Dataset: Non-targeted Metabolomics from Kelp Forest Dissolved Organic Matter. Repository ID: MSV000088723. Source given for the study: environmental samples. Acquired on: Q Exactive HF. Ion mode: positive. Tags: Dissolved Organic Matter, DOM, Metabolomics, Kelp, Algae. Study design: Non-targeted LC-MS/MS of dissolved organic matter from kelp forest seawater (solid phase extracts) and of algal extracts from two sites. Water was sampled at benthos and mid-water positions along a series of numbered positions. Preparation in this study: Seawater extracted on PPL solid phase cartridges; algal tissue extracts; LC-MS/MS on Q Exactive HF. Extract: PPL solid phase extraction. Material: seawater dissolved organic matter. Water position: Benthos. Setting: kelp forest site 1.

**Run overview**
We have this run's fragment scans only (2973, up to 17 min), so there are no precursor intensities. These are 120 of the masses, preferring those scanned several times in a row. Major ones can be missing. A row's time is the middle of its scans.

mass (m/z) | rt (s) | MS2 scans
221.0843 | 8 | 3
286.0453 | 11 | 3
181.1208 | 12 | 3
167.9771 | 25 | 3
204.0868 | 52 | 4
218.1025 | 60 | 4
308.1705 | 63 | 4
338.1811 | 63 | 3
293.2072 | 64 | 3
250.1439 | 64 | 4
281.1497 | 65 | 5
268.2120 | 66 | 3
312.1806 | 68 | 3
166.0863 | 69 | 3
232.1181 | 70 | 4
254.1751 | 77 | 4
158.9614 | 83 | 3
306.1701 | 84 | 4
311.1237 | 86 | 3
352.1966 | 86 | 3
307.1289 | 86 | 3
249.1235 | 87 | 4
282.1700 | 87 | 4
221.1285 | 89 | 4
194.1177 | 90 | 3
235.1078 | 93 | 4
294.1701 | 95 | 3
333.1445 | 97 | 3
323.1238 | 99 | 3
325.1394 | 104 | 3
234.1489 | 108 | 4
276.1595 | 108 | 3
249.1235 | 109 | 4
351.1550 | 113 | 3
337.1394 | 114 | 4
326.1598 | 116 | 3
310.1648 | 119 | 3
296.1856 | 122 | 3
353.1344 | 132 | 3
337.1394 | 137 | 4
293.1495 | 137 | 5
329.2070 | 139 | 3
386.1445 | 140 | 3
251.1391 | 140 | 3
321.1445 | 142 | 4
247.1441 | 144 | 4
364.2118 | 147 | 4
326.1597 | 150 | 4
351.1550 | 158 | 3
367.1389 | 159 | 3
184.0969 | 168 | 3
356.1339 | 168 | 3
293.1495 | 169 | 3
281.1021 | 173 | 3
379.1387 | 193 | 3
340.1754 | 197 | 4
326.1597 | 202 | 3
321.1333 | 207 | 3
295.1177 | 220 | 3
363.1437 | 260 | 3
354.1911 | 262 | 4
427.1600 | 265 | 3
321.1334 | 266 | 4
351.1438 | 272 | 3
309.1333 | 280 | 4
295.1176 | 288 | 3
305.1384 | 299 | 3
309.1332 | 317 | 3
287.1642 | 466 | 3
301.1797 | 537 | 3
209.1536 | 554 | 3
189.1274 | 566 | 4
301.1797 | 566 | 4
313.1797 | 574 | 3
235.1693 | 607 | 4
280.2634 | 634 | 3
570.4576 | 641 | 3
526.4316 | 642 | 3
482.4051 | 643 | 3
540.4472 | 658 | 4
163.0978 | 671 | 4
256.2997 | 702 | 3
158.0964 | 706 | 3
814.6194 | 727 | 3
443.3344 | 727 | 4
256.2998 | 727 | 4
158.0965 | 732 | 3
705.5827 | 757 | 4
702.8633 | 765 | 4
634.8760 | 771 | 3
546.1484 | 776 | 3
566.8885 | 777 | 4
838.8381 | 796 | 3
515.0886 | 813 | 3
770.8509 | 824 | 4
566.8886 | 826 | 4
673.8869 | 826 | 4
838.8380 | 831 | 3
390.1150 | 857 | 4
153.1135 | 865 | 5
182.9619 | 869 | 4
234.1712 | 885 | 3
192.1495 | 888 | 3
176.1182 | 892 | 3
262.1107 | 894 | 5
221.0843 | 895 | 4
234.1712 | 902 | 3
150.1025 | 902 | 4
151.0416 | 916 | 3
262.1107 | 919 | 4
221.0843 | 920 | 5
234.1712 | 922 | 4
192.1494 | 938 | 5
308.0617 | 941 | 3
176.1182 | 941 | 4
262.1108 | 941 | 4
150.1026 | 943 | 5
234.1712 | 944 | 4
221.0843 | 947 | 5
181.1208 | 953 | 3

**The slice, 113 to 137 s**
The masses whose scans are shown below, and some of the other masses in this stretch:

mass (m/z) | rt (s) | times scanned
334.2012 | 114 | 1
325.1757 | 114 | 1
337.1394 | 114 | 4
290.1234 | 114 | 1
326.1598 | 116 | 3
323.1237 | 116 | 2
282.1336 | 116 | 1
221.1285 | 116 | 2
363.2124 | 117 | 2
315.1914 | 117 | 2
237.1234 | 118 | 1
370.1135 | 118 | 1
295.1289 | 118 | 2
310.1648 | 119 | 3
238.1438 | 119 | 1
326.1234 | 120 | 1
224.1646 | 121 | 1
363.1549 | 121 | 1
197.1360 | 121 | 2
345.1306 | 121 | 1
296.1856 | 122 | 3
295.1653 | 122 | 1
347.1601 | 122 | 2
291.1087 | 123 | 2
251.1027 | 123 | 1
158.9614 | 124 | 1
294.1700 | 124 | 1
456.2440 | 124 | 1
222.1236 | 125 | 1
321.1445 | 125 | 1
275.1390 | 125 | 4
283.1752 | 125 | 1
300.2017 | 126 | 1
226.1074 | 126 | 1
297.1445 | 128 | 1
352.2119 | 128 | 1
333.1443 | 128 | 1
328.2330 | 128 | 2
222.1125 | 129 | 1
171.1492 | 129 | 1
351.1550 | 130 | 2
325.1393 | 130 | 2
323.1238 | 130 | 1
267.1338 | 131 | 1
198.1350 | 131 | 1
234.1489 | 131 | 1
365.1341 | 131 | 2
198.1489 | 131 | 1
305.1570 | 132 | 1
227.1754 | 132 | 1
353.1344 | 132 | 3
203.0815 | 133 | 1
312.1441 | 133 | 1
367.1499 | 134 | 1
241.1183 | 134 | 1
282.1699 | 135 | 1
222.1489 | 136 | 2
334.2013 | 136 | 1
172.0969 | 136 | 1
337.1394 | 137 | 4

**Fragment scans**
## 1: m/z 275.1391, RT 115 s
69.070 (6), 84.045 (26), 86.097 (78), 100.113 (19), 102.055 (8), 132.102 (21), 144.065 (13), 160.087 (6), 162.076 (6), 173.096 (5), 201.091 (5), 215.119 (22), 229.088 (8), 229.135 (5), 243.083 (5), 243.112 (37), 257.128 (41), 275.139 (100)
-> Ion formula C15H19N2O3+; adduct and structure open.
Annotated peaks:
- 275.139 C15H19N2O3+ precursor
- 257.128 C15H17N2O2+ (loss of H2O)
- 229.135 C14H17N2O+ (loss of CH2O2)
- 215.119 C13H15N2O+ (loss of C2H4O2)
- 201.091 C13H13O2+ (loss of C2H6N2O)
- 173.096 C12H13O+ (loss of C3H6N2O2)
- 144.065 C6H10NO3+ (loss of C9H9N)
- 132.102 C6H14NO2+ (loss of C9H5NO)
- 102.055 C4H8NO2+ (loss of C11H11NO)
- 100.113 C6H14N+ (loss of C9H5NO3)
- 86.097 C5H12N+ (loss of C10H7NO3)
- 84.045 C4H6NO+ (loss of C11H13NO2)
- 69.070 C5H9+

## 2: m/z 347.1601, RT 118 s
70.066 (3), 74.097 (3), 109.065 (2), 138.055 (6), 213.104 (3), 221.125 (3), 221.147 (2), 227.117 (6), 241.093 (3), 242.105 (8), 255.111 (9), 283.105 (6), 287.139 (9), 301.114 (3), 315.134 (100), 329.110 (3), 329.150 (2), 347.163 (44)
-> Ion C18H23N2O5+, likely [M+H]+ of C18H22N2O5; structure open.

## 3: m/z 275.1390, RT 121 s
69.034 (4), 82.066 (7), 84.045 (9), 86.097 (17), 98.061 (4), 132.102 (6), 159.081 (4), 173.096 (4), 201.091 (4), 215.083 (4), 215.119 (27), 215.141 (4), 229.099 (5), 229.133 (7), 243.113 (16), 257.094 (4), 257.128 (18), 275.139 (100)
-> Ion formula C15H19N2O3+; adduct and structure open.
Annotated peaks:
- 275.139 C15H19N2O3+ precursor
- 257.128 C15H17N2O2+ (loss of H2O)
- 243.113 C14H15N2O2+ (loss of CH4O)
- 229.099 C13H13N2O2+ (loss of C2H6O)
- 215.119 C13H15N2O+ (loss of C2H4O2)
- 201.091 C13H13O2+ (loss of C2H6N2O)
- 173.096 C12H13O+ (loss of C3H6N2O2)
- 159.081 C11H11O+ (loss of C4H8N2O2)
- 132.102 C6H14NO2+ (loss of C9H5NO)
- 98.061 C5H8NO+ (loss of C10H11NO2)
- 86.097 C5H12N+ (loss of C10H7NO3)
- 84.045 C4H6NO+ (loss of C11H13NO2)
- 82.066 C5H8N+ (loss of C10H11NO3)
- 69.034 C4H5O+

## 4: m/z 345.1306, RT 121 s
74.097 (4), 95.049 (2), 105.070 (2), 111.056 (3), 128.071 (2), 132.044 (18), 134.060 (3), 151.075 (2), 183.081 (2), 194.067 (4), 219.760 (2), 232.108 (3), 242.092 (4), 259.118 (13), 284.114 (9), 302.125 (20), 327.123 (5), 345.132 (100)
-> Best ion formula, uncertain: C15H17N6O4+.
Annotated peaks:
- 345.132 C15H17N6O4+ precursor
- 284.114 C14H14N5O2+ (loss of CH3NO2)
- 242.092 C13H12N3O2+ (loss of C2H5N3O2)
- 232.108 C10H12N6O+•
- 194.067 C7H8N5O2+ (loss of C8H9NO2)
- 134.060 C8H8NO+
- 132.044 C8H6NO+
- 128.071 C6H10NO2+
- 111.056 C5H7N2O+
- 105.070 C8H9+
- 95.049 C6H7O+

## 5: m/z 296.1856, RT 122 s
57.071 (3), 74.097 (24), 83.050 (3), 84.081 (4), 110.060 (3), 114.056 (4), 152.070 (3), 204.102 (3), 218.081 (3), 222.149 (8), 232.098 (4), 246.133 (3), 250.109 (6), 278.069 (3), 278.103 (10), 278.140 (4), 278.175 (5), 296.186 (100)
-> Ion formula C16H26NO4+; adduct and structure open.
Annotated peaks:
- 296.186 C16H26NO4+ precursor
- 278.175 C16H24NO3+ (loss of H2O)
- 222.149 C13H20NO2+ (loss of C3H6O2)
- 152.070 C8H10NO2+ (loss of C8H16O2)
- 114.056 C5H8NO2+ (loss of C11H18O2)
- 110.060 C6H8NO+ (loss of C10H18O3)
- 84.081 C5H10N+
- 83.050 C5H7O+
- 74.097 C4H12N+
- 57.071 C4H9+

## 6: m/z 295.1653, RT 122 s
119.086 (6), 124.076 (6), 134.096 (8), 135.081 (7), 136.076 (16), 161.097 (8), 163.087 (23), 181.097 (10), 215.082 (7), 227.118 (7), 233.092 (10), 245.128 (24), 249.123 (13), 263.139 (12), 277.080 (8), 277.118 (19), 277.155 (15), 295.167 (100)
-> Ion formula C15H23N2O4+; adduct and structure open.
Annotated peaks:
- 295.167 C15H23N2O4+ precursor
- 277.155 C15H21N2O3+ (loss of H2O)
- 263.139 C14H19N2O3+ (loss of CH4O)
- 245.128 C14H17N2O2+
- 233.092 C12H13N2O3+
- 227.118 C14H15N2O+
- 215.082 C12H11N2O2+
- 181.097 C9H13N2O2+ (loss of C6H10O2)
- 163.087 C9H11N2O+ (loss of C6H12O3)
- 161.097 C11H13O+ (loss of C4H10N2O3)
- 136.076 C8H10NO+ (loss of C7H13NO3)
- 135.081 C9H11O+ (loss of C6H12N2O3)
- 134.096 C9H12N+ (loss of C6H11NO4)
- 124.076 C7H10NO+ (loss of C8H13NO3)
- 119.086 C9H11+ (loss of C6H12N2O4)

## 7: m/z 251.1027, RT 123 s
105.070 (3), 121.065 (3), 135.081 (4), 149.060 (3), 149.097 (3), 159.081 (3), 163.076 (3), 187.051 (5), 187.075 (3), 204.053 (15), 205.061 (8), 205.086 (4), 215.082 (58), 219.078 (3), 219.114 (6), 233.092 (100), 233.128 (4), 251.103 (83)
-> Ion formula C12H15N2O4+; adduct and structure open.
Annotated peaks:
- 251.103 C12H15N2O4+ precursor
- 233.092 C12H13N2O3+ (loss of H2O)
- 215.082 C12H11N2O2+ (loss of 2 H2O)
- 205.061 C10H9N2O3+ (loss of C2H6O)
- 204.053 C10H8N2O3+•
- 187.051 C10H7N2O2+

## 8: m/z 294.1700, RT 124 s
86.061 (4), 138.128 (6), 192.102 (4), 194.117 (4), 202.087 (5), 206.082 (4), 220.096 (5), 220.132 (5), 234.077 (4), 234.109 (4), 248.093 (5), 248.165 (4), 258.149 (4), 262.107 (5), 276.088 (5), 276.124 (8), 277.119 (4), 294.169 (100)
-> Best ion formula, uncertain: C16H24NO4+.
Annotated peaks:
- 294.169 C16H24NO4+ precursor
- 258.149 C16H20NO2+ (loss of 2 H2O)
- 248.165 C15H22NO2+ (loss of CH2O2)
- 206.082 C11H12NO3+ (loss of C5H12O)
- 194.117 C11H16NO2+ (loss of C5H8O2)
- 192.102 C11H14NO2+ (loss of C5H10O2)
- 138.128 C9H16N+ (loss of C7H8O4)
- 86.061 C4H8NO+

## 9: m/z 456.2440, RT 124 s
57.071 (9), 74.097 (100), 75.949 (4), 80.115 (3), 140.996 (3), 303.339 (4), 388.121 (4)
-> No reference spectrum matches. Candidate ion formulas, none certain: C19H38NO11+ 0.28. Low-mass fragments fit 74.097 C4H12N+.

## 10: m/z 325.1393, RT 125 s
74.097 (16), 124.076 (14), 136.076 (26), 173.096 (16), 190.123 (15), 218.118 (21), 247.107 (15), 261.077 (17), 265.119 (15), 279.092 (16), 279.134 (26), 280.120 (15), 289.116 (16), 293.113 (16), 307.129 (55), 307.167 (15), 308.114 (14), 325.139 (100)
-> Best ion formula, uncertain: C15H21N2O6+. A better scan would help confirm this.
Annotated peaks:
- 325.139 C15H21N2O6+ precursor
- 308.114 C15H18NO6+ (loss of NH3)
- 307.129 C15H19N2O5+ (loss of H2O)
- 293.113 C14H17N2O5+ (loss of CH4O)
- 280.120 C14H18NO5+ (loss of CH3NO)
- 265.119 C13H17N2O4+ (loss of C2H4O2)
- 261.077 C14H13O5+
- 218.118 C13H16NO2+ (loss of C2H5NO4)
- 190.123 C12H16NO+ (loss of C3H5NO5)
- 173.096 C12H13O+ (loss of C3H8N2O5)
- 136.076 C8H10NO+ (loss of C7H11NO5)
- 124.076 C7H10NO+
- 74.097 C4H12N+

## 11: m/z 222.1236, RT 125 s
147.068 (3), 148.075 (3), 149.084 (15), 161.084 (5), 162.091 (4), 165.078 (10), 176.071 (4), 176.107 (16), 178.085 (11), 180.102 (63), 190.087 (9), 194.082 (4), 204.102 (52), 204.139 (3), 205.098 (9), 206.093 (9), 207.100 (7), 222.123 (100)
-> Ion C11H16N3O2+, likely [M+H]+ of C11H15N3O2; structure open.
Annotated peaks:
- 222.123 C11H16N3O2+ precursor
- 207.100 C10H13N3O2+•
- 206.093 C10H12N3O2+ (loss of CH4)
- 205.098 C11H13N2O2+ (loss of NH3)
- 180.102 C10H14NO2+ (loss of CH2N2)
- 176.071 C10H10NO2+ (loss of CH6N2)
- 165.078 C9H11NO2+•
- 162.091 C10H12NO+ (loss of CH4N2O)
- 149.084 C9H11NO+•
- 148.075 C9H10NO+ (loss of C2H6N2O)
Structure candidates for C11H15N3O2 [M+H]+, most likely first:
- 0.43 7,8-dimethoxy-4,5-dihydro-1H-1,3-benzodiazepin-2-amine, COc1cc2c(cc1OC)NC(N)=NCC2
- 0.12 5-(3,4-dimethoxyphenyl)-4,5-dihydro-1H-imidazol-2-amine, COc1ccc(C2CN=C(N)N2)cc1OC
- 0.03 6,7-dimethoxy-N-methyl-3,4-dihydro-1H-quinazolin-2-imine, CN=C1NCc2cc(OC)c(OC)cc2N1
- 0.42 other

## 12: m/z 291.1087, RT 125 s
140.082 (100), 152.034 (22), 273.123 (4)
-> Best ion formula, uncertain: C13H15N4O4+.
Annotated peaks:
- 152.034 C7H6NO3+ (loss of C6H9N3O)
- 140.082 C6H10N3O+ (loss of C7H5NO3)

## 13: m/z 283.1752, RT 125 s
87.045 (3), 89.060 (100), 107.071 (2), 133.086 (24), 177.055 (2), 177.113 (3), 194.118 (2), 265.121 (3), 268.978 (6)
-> [M+H]+ of C12H26O7, probably Hexaethylene glycol, OCCOCCOCCOCCOCCOCCO. Likely class: Organooxygen compounds.
Annotated peaks:
- 133.086 C6H13O3+ (piece *CCOCCOCCO)
- 89.060 C4H9O2+ (piece *CCOCCO)
Structure candidates for C12H26O7 [M+H]+, most likely first:
- 0.81 Hexaethylene glycol, OCCOCCOCCOCCOCCOCCO
- 0.19 other

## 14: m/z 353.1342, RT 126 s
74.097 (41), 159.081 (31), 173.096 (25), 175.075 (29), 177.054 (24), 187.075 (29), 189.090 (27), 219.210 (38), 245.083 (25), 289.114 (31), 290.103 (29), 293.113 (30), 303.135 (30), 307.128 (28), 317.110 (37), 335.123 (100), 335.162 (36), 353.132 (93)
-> Best ion formula, uncertain: C16H21N2O7+. A better scan would help confirm this.
Annotated peaks:
- 353.132 C16H21N2O7+ precursor
- 293.113 C14H17N2O5+ (loss of C2H4O2)
- 290.103 C15H16NO5+ (loss of CH5NO2)
- 187.075 C12H11O2+ (loss of C4H10N2O5)
- 177.054 C10H9O3+ (loss of C6H12N2O4)
- 175.075 C11H11O2+ (loss of C5H10N2O5)
- 173.096 C12H13O+ (loss of C4H8N2O6)
- 159.081 C11H11O+ (loss of C5H10N2O6)
- 74.097 C4H12N+

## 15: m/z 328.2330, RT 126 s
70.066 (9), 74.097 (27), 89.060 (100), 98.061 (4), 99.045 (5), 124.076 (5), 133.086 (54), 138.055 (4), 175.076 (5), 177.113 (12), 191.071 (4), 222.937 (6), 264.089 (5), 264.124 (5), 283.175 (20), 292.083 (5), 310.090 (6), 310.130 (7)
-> Best ion formula, uncertain: C14H34NO7+.
Annotated peaks:
- 283.175 C12H27O7+ (loss of C2H7N)
- 177.113 C8H17O4+
- 133.086 C6H13O3+
- 99.045 C5H7O2+
- 89.060 C4H9O2+

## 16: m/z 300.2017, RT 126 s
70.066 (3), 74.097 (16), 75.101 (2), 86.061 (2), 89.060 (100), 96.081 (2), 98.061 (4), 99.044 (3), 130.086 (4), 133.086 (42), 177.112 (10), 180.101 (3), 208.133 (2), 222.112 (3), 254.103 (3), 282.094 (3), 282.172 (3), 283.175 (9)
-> Elutes with scan 13, and the two masses fit one molecule, C12H26O7, as [M+H]+ there and [M+NH4]+ here. [M+NH4]+ of C12H26O7, probably Hexaethylene glycol, OCCOCCOCCOCCOCCOCCO. Likely class: Organooxygen compounds.
Annotated peaks:
- 133.086 C6H13O3+ (piece *CCOCCOCCO)
- 89.060 C4H9O2+ (piece *CCOCCO)
Structure candidates for C12H26O7 [M+NH4]+, most likely first:
- 0.86 Hexaethylene glycol, OCCOCCOCCOCCOCCOCCO
- 0.14 other

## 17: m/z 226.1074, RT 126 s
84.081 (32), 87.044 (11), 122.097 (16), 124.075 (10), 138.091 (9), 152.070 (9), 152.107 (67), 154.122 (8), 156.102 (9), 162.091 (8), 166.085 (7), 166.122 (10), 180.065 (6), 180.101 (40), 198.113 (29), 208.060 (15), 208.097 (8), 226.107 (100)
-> Ion formula C11H16NO4+; adduct and structure open.
Annotated peaks:
- 226.107 C11H16NO4+ precursor
- 208.097 C11H14NO3+ (loss of H2O)
- 198.113 C10H16NO3+ (loss of CO)
- 180.065 C9H10NO3+ (loss of C2H6O)
- 162.091 C10H12NO+ (loss of CH2O2 + H2O)
- 156.102 C8H14NO2+ (loss of C3H2O2)
- 154.122 C9H16NO+ (loss of C2O3)
- 152.107 C9H14NO+ (loss of C2H2O3)
- 152.070 C8H10NO2+ (loss of C3H6O2)
- 138.091 C8H12NO+ (loss of C3H4O3)
- 124.075 C7H10NO+ (loss of C4H6O3)
- 122.097 C8H12N+ (loss of C3H4O4)
- 87.044 C4H7O2+ (loss of C7H9NO2)
- 84.081 C5H10N+ (loss of C6H6O4)

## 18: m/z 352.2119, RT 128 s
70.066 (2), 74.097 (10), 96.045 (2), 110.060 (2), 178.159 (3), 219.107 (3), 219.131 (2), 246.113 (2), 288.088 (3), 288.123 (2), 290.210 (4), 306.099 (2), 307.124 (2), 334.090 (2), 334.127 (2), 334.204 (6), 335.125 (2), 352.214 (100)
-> Ion formula C19H30NO5+; adduct and structure open.

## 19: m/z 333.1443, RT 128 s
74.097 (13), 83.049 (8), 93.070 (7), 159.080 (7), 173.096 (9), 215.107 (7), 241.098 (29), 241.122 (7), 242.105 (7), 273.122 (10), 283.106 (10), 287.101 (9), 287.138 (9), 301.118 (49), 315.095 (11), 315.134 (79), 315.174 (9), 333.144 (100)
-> Best ion formula, uncertain: C17H21N2O5+. This ion alone may not settle the call.
Annotated peaks:
- 333.144 C17H21N2O5+ precursor
- 315.134 C17H19N2O4+ (loss of H2O)
- 301.118 C16H17N2O4+ (loss of CH4O)
- 241.122 C16H17O2+ (loss of CH4N2O3)
- 241.098 C14H13N2O2+ (loss of C3H8O3)
- 215.107 C14H15O2+ (loss of C3H6N2O3)
- 173.096 C12H13O+ (loss of C5H8N2O4)
- 93.070 C7H9+
- 83.049 C5H7O+
- 74.097 C4H12N+

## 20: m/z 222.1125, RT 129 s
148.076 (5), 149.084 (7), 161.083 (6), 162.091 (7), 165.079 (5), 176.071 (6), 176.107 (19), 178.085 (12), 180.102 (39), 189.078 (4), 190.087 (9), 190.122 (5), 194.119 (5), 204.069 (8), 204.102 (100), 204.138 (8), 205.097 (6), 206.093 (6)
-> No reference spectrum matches. Candidate ion formulas, none certain: C12H16NO3+ 0.89. Top candidate: [M+H]+ of C12H15NO3. Assuming C12H16NO3+: fragment formulas: 204.102 C12H14NO2+, 194.119 C11H16NO2+, 190.087 C11H12NO2+, 180.102 C10H14NO2+, 176.107 C11H14NO+, 176.071 C10H10NO2+, 162.091 C10H12NO+, 148.076 C9H10NO+. Mass differences fit H2O to 204.102, C2H2O to 180.102, CH2O2 to 176.107.

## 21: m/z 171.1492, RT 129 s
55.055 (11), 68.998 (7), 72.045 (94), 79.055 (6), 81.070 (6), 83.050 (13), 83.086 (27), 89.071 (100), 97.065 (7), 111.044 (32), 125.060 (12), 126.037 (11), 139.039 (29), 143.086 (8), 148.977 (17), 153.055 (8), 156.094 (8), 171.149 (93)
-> Tentatively 3-Cyclohexyl-1,1-dimethylurea, CN(C)C(=O)NC1CCCCC1 (C9H18N2O, [M+H]+).
Annotated peaks:
- 171.149 C9H19N2O+ precursor
- 97.065 C6H9O+ (loss of C3H10N2)
- 89.071 C3H9N2O+ (loss of C6H10)
- 83.086 C6H11+ (loss of C3H8N2O)
- 83.050 C5H7O+ (loss of C4H12N2)
- 81.070 C6H9+ (loss of C3H10N2O)
- 79.055 C6H7+
- 72.045 C3H6NO+ (loss of C6H13N)
- 55.055 C4H7+ (loss of C5H12N2O)
Structure candidates for C9H18N2O [M+H]+, most likely first:
- 0.51 3-Cyclohexyl-1,1-dimethylurea, CN(C)C(=O)NC1CCCCC1
- 0.03 N,N,4,4,6-pentamethyl-5,6-dihydro-1,3-oxazin-2-amine, CC1CC(C)(C)N=C(N(C)C)O1
- 0.46 other

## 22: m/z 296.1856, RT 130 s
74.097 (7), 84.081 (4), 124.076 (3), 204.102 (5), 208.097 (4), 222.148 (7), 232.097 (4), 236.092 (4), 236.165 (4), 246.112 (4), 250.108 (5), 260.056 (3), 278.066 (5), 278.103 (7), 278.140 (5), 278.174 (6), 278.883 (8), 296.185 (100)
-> Best ion formula, uncertain: C16H26NO4+.

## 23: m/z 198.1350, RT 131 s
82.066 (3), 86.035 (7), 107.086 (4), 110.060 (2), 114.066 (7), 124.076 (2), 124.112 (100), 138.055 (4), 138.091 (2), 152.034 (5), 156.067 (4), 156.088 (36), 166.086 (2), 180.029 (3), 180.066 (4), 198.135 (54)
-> Ion C8H16N5O+, likely [M+H]+ of C8H15N5O; structure open.

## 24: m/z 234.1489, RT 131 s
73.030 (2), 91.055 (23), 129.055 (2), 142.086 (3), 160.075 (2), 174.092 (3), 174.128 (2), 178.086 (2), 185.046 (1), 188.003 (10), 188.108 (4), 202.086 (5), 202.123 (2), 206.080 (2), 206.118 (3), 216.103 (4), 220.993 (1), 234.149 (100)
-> Ion formula C14H20NO2+; adduct and structure open.
Annotated peaks:
- 234.149 C14H20NO2+ precursor
- 206.118 C12H16NO2+ (loss of C2H4)
- 202.123 C13H16NO+ (loss of CH4O)
- 188.108 C12H14NO+ (loss of C2H6O)
- 178.086 C10H12NO2+ (loss of C4H8)
- 174.128 C12H16N+ (loss of C2H4O2)
- 174.092 C11H12NO+ (loss of C3H8O)
- 160.075 C10H10NO+ (loss of C4H10O)
- 142.086 C7H12NO2+ (loss of C7H8)
- 91.055 C7H7+ (loss of C7H13NO2)
- 73.030 C3H5O2+ (loss of C11H15N)

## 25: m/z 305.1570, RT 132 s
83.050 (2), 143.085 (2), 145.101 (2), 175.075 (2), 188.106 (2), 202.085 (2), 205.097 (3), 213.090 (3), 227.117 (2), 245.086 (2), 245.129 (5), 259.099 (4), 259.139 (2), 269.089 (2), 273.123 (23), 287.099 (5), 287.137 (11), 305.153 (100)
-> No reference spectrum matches. No formula scored well. Low-mass fragments fit 83.050 C5H7O+.

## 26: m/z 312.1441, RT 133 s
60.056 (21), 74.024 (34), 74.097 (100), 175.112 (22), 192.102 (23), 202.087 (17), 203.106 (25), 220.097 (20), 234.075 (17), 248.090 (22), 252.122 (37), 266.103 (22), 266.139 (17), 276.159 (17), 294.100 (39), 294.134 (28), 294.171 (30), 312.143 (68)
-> Ion C15H22NO6+, likely [M+H]+ of C15H21NO6; structure open.
Annotated peaks:
- 312.143 C15H22NO6+ precursor
- 294.134 C15H20NO5+ (loss of H2O)
- 266.139 C14H20NO4+ (loss of CH2O2)
- 266.103 C13H16NO5+ (loss of C2H6O)
- 220.097 C12H14NO3+ (loss of C3H8O3)
- 202.087 C12H12NO2+
- 192.102 C11H14NO2+ (loss of C4H8O4)
- 175.112 C12H15O+ (loss of C3H7NO5)
- 74.097 C4H12N+
- 74.024 C2H4NO2+

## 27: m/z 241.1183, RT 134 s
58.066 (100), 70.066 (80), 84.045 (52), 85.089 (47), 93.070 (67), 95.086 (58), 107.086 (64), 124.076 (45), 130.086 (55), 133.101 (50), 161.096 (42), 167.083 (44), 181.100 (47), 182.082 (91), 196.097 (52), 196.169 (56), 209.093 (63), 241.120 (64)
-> Best ion formula, uncertain: C11H17N2O4+.
Annotated peaks:
- 241.120 C11H17N2O4+ precursor
- 209.093 C10H13N2O3+ (loss of CH4O)
- 196.097 C10H14NO3+ (loss of CH3NO)
- 182.082 C9H12NO3+ (loss of C2H5NO)
- 167.083 C8H11N2O2+ (loss of C3H6O2)
- 133.101 C10H13+ (loss of CH4N2O4)
- 130.086 C6H12NO2+ (loss of C5H5NO2)
- 124.076 C7H10NO+ (loss of C4H7NO3)
- 107.086 C8H11+ (loss of C3H6N2O4)
- 95.086 C7H11+ (loss of C4H6N2O4)
- 93.070 C7H9+ (loss of C4H8N2O4)
- 84.045 C4H6NO+ (loss of C7H11NO3)
- 70.066 C4H8N+ (loss of C7H9NO4)
- 58.066 C3H8N+ (loss of C8H9NO4)

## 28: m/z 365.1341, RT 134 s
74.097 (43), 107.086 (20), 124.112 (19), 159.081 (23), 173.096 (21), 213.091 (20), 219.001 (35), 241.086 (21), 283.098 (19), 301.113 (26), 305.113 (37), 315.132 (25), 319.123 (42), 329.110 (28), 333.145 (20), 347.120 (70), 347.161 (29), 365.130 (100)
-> Best ion formula, uncertain: C17H21N2O7+. This ion alone may not settle the call.

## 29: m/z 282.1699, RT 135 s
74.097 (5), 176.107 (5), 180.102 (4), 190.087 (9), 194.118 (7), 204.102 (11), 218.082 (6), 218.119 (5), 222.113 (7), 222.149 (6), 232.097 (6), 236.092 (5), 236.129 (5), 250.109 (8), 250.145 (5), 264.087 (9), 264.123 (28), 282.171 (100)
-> Ion C15H24NO4+, likely [M+H]+ of C15H23NO4; structure open.
Annotated peaks:
- 282.171 C15H24NO4+ precursor
- 250.145 C14H20NO3+ (loss of CH4O)
- 236.129 C13H18NO3+ (loss of C2H6O)
- 222.149 C13H20NO2+ (loss of C2H4O2)
- 222.113 C12H16NO3+ (loss of C3H8O)
- 218.119 C13H16NO2+
- 204.102 C12H14NO2+
- 194.118 C11H16NO2+ (loss of C4H8O2)
- 180.102 C10H14NO2+ (loss of C5H10O2)
- 176.107 C11H14NO+ (loss of C4H10O3)
- 74.097 C4H12N+

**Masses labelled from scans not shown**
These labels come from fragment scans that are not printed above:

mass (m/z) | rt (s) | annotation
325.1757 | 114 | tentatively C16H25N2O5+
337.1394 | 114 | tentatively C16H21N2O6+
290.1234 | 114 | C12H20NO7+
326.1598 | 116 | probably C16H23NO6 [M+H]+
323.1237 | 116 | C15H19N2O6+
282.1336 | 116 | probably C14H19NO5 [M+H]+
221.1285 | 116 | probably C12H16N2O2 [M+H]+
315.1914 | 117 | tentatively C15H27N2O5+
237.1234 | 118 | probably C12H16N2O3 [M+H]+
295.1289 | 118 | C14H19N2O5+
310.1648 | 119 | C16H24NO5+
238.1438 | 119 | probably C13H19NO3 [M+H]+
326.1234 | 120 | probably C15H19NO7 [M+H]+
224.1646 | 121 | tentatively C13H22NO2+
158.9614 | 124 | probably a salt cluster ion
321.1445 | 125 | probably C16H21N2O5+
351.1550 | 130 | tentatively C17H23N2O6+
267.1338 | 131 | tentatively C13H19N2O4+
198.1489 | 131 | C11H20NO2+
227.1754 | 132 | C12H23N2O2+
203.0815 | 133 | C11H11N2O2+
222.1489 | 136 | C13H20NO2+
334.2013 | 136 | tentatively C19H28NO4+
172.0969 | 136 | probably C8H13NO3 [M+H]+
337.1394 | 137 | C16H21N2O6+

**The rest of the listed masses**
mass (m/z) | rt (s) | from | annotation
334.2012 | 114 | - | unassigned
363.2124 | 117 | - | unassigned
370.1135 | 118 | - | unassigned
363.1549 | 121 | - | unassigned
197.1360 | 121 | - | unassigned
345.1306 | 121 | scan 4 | tentatively C15H17N6O4+
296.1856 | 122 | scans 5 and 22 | C16H26NO4+
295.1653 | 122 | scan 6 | C15H23N2O4+
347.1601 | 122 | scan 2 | probably C18H22N2O5 [M+H]+
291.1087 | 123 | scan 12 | tentatively C13H15N4O4+
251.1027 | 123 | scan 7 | C12H15N2O4+
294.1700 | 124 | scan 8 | tentatively C16H24NO4+
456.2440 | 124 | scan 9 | unassigned
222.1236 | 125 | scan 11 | probably C11H15N3O2 [M+H]+
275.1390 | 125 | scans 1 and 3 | C15H19N2O3+
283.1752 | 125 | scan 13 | likely Hexaethylene glycol, C12H26O7 [M+H]+, usually a lab contaminant
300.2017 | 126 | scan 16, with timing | probably [M+NH4]+ of the molecule that gives 283.1752 (likely Hexaethylene glycol), usually a lab contaminant
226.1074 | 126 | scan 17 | C11H16NO4+
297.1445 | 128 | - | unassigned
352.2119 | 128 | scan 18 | probably C19H30NO5+
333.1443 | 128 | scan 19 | tentatively C17H21N2O5+
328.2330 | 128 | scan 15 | tentatively C14H34NO7+, in a PEG-type series, so probably a contaminant
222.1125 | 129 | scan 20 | unassigned
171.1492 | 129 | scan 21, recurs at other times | tentatively 3-Cyclohexyl-1,1-dimethylurea, C9H18N2O [M+H]+ (perhaps background, or a peak's tail)
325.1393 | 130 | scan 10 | tentatively C15H21N2O6+
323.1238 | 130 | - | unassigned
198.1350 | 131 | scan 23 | probably C8H15N5O [M+H]+
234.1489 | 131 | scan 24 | C14H20NO2+
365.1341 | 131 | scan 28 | tentatively C17H21N2O7+
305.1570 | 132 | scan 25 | unassigned
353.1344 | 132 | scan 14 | tentatively C16H21N2O7+
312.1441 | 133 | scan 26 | probably C15H21NO6 [M+H]+
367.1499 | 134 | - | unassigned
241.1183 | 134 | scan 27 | tentatively C11H17N2O4+
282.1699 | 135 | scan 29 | probably C15H23NO4 [M+H]+

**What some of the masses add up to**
- At 125 s, 2 masses probably come from one molecule, likely Hexaethylene glycol (C12H26O7), usually a lab contaminant: 283.1752 [M+H]+ and 300.2017 [M+NH4]+.